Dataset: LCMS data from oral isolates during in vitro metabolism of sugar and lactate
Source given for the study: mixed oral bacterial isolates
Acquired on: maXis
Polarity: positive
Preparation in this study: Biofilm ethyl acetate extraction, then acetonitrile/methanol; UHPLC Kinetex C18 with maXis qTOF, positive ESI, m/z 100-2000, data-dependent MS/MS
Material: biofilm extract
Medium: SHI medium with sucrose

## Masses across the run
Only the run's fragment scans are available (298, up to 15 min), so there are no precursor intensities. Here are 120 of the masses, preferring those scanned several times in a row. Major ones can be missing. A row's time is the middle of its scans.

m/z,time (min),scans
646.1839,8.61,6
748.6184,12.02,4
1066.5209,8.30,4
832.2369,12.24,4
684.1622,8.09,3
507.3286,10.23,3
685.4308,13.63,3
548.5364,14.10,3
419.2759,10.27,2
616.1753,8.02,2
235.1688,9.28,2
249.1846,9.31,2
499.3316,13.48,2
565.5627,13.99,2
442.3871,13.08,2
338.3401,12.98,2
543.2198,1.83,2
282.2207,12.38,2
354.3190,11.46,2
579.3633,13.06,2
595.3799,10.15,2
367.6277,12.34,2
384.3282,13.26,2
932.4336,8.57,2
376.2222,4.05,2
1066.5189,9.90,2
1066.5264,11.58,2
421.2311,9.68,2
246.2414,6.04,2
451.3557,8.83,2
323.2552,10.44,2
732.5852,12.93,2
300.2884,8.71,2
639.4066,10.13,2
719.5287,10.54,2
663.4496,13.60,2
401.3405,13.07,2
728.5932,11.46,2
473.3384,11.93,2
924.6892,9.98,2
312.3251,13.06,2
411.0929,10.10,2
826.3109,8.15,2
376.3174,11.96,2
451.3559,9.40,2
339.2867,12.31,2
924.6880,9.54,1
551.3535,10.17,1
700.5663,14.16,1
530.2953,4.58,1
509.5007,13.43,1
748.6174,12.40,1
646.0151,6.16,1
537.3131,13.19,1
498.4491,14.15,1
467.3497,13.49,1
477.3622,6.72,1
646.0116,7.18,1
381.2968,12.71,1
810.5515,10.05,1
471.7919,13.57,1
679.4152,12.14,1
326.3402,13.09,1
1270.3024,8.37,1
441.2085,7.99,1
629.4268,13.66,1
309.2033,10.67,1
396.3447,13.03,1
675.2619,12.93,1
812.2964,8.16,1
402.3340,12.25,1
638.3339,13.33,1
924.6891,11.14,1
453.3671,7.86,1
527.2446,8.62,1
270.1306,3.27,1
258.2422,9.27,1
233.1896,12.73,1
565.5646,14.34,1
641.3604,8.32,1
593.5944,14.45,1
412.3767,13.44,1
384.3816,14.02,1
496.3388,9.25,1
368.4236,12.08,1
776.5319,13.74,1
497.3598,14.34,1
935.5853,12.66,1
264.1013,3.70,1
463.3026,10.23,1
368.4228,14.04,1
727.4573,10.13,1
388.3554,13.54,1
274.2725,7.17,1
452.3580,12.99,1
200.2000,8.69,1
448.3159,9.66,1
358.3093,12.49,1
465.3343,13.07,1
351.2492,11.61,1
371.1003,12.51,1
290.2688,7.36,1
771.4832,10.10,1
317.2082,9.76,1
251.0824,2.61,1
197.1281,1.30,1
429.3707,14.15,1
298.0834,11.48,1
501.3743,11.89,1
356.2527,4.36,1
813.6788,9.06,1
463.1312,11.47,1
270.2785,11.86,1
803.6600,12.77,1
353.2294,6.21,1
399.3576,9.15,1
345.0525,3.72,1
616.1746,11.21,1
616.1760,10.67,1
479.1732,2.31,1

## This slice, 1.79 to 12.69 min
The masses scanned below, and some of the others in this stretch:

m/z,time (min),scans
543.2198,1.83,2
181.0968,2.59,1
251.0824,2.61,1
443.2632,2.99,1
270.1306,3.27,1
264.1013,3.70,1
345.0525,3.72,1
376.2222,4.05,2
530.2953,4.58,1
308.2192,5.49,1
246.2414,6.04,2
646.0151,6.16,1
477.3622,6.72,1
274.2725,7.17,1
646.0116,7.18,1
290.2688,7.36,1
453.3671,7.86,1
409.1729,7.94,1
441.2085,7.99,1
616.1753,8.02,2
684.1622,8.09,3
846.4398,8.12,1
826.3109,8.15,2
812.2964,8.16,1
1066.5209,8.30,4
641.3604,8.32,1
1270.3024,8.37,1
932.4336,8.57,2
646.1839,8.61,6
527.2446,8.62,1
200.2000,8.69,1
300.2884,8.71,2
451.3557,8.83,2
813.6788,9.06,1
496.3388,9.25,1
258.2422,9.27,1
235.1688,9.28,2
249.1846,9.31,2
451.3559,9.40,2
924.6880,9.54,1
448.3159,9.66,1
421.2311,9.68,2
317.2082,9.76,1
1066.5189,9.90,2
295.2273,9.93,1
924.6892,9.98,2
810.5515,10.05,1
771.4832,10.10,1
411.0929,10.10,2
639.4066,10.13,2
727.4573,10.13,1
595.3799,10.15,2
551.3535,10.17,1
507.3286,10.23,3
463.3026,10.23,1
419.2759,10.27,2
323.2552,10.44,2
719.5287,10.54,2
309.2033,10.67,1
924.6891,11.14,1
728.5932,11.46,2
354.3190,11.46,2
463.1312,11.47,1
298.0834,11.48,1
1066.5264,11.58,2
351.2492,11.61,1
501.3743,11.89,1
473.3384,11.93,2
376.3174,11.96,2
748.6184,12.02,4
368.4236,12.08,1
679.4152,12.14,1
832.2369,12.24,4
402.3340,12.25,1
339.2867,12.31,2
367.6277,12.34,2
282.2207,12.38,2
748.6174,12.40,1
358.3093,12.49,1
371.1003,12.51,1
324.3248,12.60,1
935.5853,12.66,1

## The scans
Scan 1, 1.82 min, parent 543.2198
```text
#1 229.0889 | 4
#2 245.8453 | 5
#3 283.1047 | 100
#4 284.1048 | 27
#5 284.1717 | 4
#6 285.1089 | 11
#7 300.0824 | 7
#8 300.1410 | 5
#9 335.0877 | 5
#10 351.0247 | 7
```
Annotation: Ion formula C28H32N4NaO6+; adduct and structure open. A better scan would help confirm this. Estimated probability 0.94.
Annotated peaks: 229.0889 C6H14N4NaO4+; 284.1717 C15H23N3NaO+

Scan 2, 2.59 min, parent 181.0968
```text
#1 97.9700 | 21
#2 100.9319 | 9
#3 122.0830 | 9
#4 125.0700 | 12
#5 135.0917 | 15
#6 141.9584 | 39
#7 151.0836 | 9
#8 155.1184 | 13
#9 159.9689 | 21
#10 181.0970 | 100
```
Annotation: Ion formula probably C9H13N2O2+. A better scan would help confirm this.

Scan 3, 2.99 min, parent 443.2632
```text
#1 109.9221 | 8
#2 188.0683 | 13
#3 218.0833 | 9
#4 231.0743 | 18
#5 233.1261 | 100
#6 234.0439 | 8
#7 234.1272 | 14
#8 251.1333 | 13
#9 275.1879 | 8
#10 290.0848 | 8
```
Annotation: Ion formula probably C22H36N4NaO4+. A better scan would help confirm this. Estimated probability 0.86.
Annotated peaks: 251.1333 C11H20N2NaO3+; 275.1879 C15H23N4O+

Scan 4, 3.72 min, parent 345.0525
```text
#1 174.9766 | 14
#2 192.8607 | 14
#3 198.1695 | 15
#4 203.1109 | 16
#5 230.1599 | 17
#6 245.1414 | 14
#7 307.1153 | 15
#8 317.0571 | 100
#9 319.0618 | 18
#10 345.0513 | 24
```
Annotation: Neutral losses: CO to 317.0571. No formula scored well. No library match.

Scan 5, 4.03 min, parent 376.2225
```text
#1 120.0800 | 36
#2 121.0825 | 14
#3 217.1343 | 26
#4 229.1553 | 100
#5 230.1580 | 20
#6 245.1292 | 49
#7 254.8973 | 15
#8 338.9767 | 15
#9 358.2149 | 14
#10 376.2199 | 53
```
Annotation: Ion formula probably C20H30N3O4+. Estimated probability 0.58.
Annotated peaks: 120.0800 C8H10N+; 217.1343 C13H17N2O+; 229.1553 C11H21N2O3+; 358.2149 C20H28N3O3+; 376.2199 precursor
Candidates for C20H29N3O4 [M+H]+, with the chance of each: 38% Phe-Pro-Ile, CCC(C)C(NC(=O)C1CCCN1C(=O)C(N)Cc1ccccc1)C(=O)O; 62% something else

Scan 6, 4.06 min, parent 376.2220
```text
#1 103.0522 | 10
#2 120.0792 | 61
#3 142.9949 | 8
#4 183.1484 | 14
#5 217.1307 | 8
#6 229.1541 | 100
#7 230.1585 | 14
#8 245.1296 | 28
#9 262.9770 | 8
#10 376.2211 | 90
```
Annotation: Ion formula probably C20H30N3O4+. Estimated probability 0.58.
Annotated peaks: 103.0522 C8H7+; 120.0792 C8H10N+; 183.1484 C10H19N2O+; 229.1541 C11H21N2O3+; 376.2211 precursor
Candidates for C20H29N3O4 [M+H]+, with the chance of each: 38% Phe-Pro-Ile, CCC(C)C(NC(=O)C1CCCN1C(=O)C(N)Cc1ccccc1)C(=O)O; 6% CC(C)C(NC(=O)C1CCN(C(=O)C(N)Cc2ccccc2)CC1)C(=O)O; 56% something else

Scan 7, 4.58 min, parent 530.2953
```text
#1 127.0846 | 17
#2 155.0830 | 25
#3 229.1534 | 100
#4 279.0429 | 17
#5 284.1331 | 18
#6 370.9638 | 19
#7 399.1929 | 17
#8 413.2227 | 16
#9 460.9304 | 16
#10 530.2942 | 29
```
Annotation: Ion C27H40N5O6+, likely [M+H]+ of C27H39N5O6; structure open. A better scan would help confirm this. Estimated probability 0.74.
Annotated peaks: 155.0830 C7H11N2O2+; 229.1534 C11H21N2O3+; 284.1331 C11H18N5O4+; 399.1929 C22H27N2O5+; 530.2942 precursor
Candidates for C27H39N5O6 [M+H]+, with the chance of each: 36% CCC(C)C(NC(=O)C1CCCN1C(=O)C(Cc1ccccc1)NC(=O)C1CCCN1C(=O)CN)C(=O)O; 15% CC(C)CC(NC(=O)C1CCCN1C(=O)C(Cc1ccccc1)NC(=O)C1CCCN1C(=O)CN)C(=O)O; 49% something else

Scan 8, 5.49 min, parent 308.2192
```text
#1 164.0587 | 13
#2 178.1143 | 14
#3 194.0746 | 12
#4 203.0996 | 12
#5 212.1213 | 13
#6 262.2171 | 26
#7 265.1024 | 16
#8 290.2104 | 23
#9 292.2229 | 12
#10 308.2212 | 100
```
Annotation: Ion formula probably C18H30NO3+. A better scan would help confirm this.

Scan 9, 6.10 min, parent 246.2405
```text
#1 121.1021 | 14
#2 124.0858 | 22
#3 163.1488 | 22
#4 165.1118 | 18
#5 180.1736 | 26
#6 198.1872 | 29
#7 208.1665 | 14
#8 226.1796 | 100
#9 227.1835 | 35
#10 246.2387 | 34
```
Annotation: No formula scored well. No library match.

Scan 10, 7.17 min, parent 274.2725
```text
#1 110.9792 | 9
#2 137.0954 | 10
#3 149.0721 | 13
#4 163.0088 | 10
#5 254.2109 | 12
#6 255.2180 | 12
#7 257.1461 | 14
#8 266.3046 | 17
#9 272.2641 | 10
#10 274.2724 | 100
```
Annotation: Ion formula probably C16H36NO2+. A better scan would help confirm this.

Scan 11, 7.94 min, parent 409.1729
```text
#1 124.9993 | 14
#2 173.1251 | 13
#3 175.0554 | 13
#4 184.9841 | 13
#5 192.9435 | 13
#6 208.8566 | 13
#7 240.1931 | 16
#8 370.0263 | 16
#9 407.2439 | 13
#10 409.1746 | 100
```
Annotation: Ion formula probably C21H26N2NaO5+. This ion alone may not settle the call.

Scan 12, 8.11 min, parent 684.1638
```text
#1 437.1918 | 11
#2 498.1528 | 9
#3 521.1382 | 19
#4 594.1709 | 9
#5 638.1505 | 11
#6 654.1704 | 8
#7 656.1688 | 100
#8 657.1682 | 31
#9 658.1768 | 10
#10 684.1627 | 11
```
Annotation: Neutral losses: CO to 656.1688, CH2O2 to 638.1505. No formula scored well. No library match.

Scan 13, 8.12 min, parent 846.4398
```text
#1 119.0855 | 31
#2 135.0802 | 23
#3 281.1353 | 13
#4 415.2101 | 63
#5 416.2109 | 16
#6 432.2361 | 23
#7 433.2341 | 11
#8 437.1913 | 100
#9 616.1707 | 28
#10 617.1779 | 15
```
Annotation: Ion formula probably C48H64NO12+. This ion alone may not settle the call. Estimated probability 0.57.
Annotated peaks: 119.0855 C9H11+; 135.0802 C9H11O+; 281.1353 C15H21O5+; 415.2101 C24H31O6+; 433.2341 C28H33O4+

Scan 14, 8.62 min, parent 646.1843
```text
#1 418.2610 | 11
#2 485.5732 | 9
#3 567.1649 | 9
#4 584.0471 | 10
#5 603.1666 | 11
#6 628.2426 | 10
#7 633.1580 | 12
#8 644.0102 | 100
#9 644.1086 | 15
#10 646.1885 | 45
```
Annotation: Ion formula probably C36H33KNO8+. This ion alone may not settle the call. Some main peaks are unassigned, so the spectrum may be mixed.

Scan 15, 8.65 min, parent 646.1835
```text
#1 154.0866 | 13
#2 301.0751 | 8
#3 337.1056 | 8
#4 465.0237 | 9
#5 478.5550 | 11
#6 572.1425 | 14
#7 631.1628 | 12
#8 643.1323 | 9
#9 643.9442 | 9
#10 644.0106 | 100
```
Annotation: Ion formula probably C36H33KNO8+. This ion alone may not settle the call. Some main peaks are unassigned, so the spectrum may be mixed.

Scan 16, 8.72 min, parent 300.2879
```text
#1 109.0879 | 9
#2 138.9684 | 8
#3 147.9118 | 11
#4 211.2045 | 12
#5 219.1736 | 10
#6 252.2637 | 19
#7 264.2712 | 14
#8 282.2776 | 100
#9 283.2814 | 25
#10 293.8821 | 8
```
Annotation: Ion C18H38NO2+, likely [M+H]+ of C18H37NO2; structure open. Estimated probability 0.81.
Annotated peaks: 211.2045 C14H27O+; 282.2776 C18H36NO+

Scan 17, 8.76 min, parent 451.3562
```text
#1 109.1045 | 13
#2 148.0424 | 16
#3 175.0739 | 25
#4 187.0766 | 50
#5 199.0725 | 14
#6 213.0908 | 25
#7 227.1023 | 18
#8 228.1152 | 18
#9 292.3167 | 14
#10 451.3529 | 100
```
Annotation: Formula candidates: C26H47N2O4+, score 0.57. The first would be C26H46N2O4 as [M+H]+. If C26H47N2O4+: fragments: 227.1023 C10H15N2O4+, 213.0908 C14H13O2+, 199.0725 C8H11N2O4+, 187.0766 C12H11O2+, 175.0739 C11H11O2+. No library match.

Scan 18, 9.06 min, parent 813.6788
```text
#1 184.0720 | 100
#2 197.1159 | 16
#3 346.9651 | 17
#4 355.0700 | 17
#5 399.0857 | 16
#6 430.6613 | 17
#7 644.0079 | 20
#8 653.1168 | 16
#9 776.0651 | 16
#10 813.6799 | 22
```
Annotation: Ion formula probably C47H94N2O6P+. A better scan would help confirm this. Some main peaks are unassigned, so the spectrum may be mixed.

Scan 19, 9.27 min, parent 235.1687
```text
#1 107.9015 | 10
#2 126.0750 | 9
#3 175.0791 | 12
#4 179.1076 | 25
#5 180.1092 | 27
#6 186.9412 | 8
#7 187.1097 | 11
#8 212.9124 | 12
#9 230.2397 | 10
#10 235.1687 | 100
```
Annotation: Ion formula probably C15H23O2+. A better scan would help confirm this.

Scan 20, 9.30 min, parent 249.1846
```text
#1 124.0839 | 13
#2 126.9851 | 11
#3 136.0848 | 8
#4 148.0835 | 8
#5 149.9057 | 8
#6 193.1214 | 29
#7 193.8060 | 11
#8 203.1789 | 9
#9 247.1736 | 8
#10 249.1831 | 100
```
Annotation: Neutral losses: CH2O2 to 203.1789, C4H8 to 193.1214. No formula scored well. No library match.

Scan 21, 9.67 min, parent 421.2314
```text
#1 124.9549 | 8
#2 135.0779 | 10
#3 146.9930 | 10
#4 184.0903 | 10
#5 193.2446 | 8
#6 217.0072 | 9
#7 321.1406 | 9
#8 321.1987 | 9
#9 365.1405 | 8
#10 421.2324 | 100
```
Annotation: Ion formula probably C18H39NaO7P+. A better scan would help confirm this.

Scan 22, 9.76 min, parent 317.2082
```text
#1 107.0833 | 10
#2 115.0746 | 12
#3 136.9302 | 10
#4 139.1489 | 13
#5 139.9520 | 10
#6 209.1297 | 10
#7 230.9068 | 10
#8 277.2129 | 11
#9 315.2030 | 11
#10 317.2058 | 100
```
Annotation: Ion formula probably C18H30NaO3+. This ion alone may not settle the call.

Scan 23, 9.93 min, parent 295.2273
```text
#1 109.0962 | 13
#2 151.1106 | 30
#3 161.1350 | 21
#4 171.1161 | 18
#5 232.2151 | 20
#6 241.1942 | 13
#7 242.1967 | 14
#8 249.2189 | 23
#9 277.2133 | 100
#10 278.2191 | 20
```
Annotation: Ion formula C18H31O3+; adduct and structure open. Some main peaks are unassigned, so the spectrum may be mixed.

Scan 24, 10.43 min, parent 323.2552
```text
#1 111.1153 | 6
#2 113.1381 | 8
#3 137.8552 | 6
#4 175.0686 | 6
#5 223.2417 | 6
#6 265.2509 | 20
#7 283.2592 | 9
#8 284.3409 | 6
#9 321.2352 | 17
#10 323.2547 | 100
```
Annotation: Ion formula probably C20H35O3+. A better scan would help confirm this.

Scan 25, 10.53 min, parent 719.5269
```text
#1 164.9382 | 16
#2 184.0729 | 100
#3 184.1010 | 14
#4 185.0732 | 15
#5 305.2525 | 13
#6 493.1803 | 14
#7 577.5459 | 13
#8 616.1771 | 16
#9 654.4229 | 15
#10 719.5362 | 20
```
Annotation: A weak lead: PC 30:2, C38H72NO8P, [M+NH4]+. A better scan would help confirm this. Estimated probability 0.65.
Annotated peaks: 184.0729 C5H15NO4P+; 719.5362 precursor

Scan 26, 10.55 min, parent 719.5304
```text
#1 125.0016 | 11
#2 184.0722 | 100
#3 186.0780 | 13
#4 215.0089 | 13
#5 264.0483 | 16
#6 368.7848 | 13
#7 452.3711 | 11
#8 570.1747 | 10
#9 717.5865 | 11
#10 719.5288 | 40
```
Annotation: A weak lead: PC 30:2, C38H72NO8P, [M+NH4]+. A better scan would help confirm this. Estimated probability 0.64.
Annotated peaks: 184.0722 C5H15NO4P+; 452.3711 C27H50NO4+; 719.5288 precursor

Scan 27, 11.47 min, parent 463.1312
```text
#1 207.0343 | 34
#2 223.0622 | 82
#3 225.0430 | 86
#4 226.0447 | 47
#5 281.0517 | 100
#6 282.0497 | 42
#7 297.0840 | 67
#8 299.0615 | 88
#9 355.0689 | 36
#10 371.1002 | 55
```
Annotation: No formula scored well. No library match.

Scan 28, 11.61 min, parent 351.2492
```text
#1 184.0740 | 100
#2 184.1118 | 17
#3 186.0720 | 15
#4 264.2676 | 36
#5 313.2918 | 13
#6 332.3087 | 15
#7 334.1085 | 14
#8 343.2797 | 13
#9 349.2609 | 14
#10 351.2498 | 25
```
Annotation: Formula candidates: C20H35N2OS+, score 0.10. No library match.

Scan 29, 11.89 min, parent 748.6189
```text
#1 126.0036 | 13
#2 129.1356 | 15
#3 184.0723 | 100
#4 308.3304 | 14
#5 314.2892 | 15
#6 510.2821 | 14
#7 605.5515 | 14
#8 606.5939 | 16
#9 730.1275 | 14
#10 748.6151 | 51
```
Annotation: Ion formula probably C42H87NO7P+. A better scan would help confirm this.

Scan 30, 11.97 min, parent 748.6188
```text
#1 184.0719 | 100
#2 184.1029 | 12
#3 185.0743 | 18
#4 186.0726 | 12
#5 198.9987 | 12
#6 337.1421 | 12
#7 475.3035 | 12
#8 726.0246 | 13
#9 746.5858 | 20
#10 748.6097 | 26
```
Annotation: Ion formula probably C42H87NO7P+. A better scan would help confirm this.

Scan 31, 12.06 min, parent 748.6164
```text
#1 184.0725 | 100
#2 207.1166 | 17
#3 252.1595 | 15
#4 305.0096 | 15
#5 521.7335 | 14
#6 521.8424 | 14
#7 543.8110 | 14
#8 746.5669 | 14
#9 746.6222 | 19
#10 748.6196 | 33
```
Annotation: Ion formula probably C42H87NO7P+. A better scan would help confirm this.

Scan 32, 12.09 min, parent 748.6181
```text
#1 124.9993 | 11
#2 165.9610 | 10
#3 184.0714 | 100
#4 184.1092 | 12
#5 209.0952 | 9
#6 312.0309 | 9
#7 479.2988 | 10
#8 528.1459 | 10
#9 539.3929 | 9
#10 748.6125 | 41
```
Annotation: A weak lead: PC O-34:0, C42H86NO7P, [M+H]+. A better scan would help confirm this. Estimated probability 0.63.
Annotated peaks: 124.9993 C2H6O4P+; 184.0714 C5H15NO4P+; 184.1092 C6H19NO3P+

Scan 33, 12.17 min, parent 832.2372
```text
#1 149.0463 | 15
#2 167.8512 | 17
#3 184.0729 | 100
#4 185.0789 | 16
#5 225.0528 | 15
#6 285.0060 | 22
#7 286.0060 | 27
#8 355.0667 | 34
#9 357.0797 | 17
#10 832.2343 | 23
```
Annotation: No formula scored well. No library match.

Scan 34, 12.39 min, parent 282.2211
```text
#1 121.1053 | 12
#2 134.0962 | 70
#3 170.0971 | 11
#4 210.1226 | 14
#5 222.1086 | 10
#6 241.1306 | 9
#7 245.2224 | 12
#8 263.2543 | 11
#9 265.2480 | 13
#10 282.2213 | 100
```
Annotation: Ion formula probably C20H28N+. A better scan would help confirm this.

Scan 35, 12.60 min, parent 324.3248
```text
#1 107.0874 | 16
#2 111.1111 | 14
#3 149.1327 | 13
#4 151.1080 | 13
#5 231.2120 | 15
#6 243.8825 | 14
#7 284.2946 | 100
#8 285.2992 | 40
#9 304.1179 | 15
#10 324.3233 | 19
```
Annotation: Formula candidates: C21H42NO+, score 0.14. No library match.

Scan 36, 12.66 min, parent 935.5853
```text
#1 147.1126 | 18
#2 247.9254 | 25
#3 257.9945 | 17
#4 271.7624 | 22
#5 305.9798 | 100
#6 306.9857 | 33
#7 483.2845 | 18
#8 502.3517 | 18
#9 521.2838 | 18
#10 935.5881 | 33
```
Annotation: No formula scored well. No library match.

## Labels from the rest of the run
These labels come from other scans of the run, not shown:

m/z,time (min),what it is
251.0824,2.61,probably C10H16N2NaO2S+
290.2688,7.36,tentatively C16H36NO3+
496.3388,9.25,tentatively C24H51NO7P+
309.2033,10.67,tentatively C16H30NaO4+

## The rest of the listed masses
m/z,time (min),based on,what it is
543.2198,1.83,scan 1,probably C28H32N4NaO6+
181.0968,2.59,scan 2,tentatively C9H13N2O2+
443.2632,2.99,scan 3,tentatively C22H36N4NaO4+
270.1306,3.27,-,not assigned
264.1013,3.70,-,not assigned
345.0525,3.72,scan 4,not assigned
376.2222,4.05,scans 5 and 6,tentatively C20H30N3O4+
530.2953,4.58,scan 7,probably C27H39N5O6 [M+H]+
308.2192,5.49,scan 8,tentatively C18H30NO3+
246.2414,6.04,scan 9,not assigned
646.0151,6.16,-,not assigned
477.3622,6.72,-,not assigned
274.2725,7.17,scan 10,tentatively C16H36NO2+
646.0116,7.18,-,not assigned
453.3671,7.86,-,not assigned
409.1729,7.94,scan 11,tentatively C21H26N2NaO5+
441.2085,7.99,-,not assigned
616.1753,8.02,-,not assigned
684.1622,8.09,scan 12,not assigned
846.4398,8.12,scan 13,tentatively C48H64NO12+
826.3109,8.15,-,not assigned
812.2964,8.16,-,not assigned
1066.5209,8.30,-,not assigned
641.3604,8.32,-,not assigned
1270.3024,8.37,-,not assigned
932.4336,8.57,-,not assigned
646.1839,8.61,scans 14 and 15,tentatively C36H33KNO8+ (the spectrum may be mixed)
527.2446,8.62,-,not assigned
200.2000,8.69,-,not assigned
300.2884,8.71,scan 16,probably C18H37NO2 [M+H]+
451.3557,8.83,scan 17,not assigned
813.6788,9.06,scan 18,tentatively C47H94N2O6P+ (the spectrum may be mixed)
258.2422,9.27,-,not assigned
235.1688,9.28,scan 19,tentatively C15H23O2+
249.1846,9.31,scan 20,not assigned
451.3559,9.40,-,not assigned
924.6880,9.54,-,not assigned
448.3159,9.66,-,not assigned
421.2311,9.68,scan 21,tentatively C18H39NaO7P+
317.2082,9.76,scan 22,tentatively C18H30NaO3+
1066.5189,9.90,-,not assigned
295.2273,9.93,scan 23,probably C18H31O3+ (the spectrum may be mixed)
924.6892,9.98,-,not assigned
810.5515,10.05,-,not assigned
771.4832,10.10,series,"probably a PEG-type polymer or detergent, one of a series 44.026 Da apart in neutral mass"
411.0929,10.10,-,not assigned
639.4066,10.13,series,"probably a PEG-type polymer or detergent, one of a series 44.026 Da apart in neutral mass"
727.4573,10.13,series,"probably a PEG-type polymer or detergent, one of a series 44.026 Da apart in neutral mass"
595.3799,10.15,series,"probably a PEG-type polymer or detergent, one of a series 44.026 Da apart in neutral mass"
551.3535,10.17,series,"probably a PEG-type polymer or detergent, one of a series 44.026 Da apart in neutral mass"
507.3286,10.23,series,"probably a PEG-type polymer or detergent, one of a series 44.026 Da apart in neutral mass"
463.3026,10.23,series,"probably a PEG-type polymer or detergent, one of a series 44.026 Da apart in neutral mass"
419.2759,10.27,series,"probably a PEG-type polymer or detergent, one of a series 44.026 Da apart in neutral mass"
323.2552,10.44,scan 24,tentatively C20H35O3+
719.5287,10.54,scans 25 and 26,"tentatively PC 30:2, C38H72NO8P [M+NH4]+"
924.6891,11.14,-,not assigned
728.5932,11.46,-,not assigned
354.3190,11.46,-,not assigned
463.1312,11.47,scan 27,not assigned
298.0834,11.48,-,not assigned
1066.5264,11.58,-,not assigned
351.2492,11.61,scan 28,not assigned
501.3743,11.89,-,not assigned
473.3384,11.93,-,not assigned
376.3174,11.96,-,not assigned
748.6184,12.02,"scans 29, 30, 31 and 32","tentatively PC O-34:0, C42H86NO7P [M+H]+"
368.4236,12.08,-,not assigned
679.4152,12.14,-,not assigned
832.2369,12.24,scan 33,not assigned
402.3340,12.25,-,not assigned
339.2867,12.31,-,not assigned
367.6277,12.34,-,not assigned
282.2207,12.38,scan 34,tentatively C20H28N+
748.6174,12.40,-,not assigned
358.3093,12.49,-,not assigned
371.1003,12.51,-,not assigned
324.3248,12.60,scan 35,not assigned
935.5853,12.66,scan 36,not assigned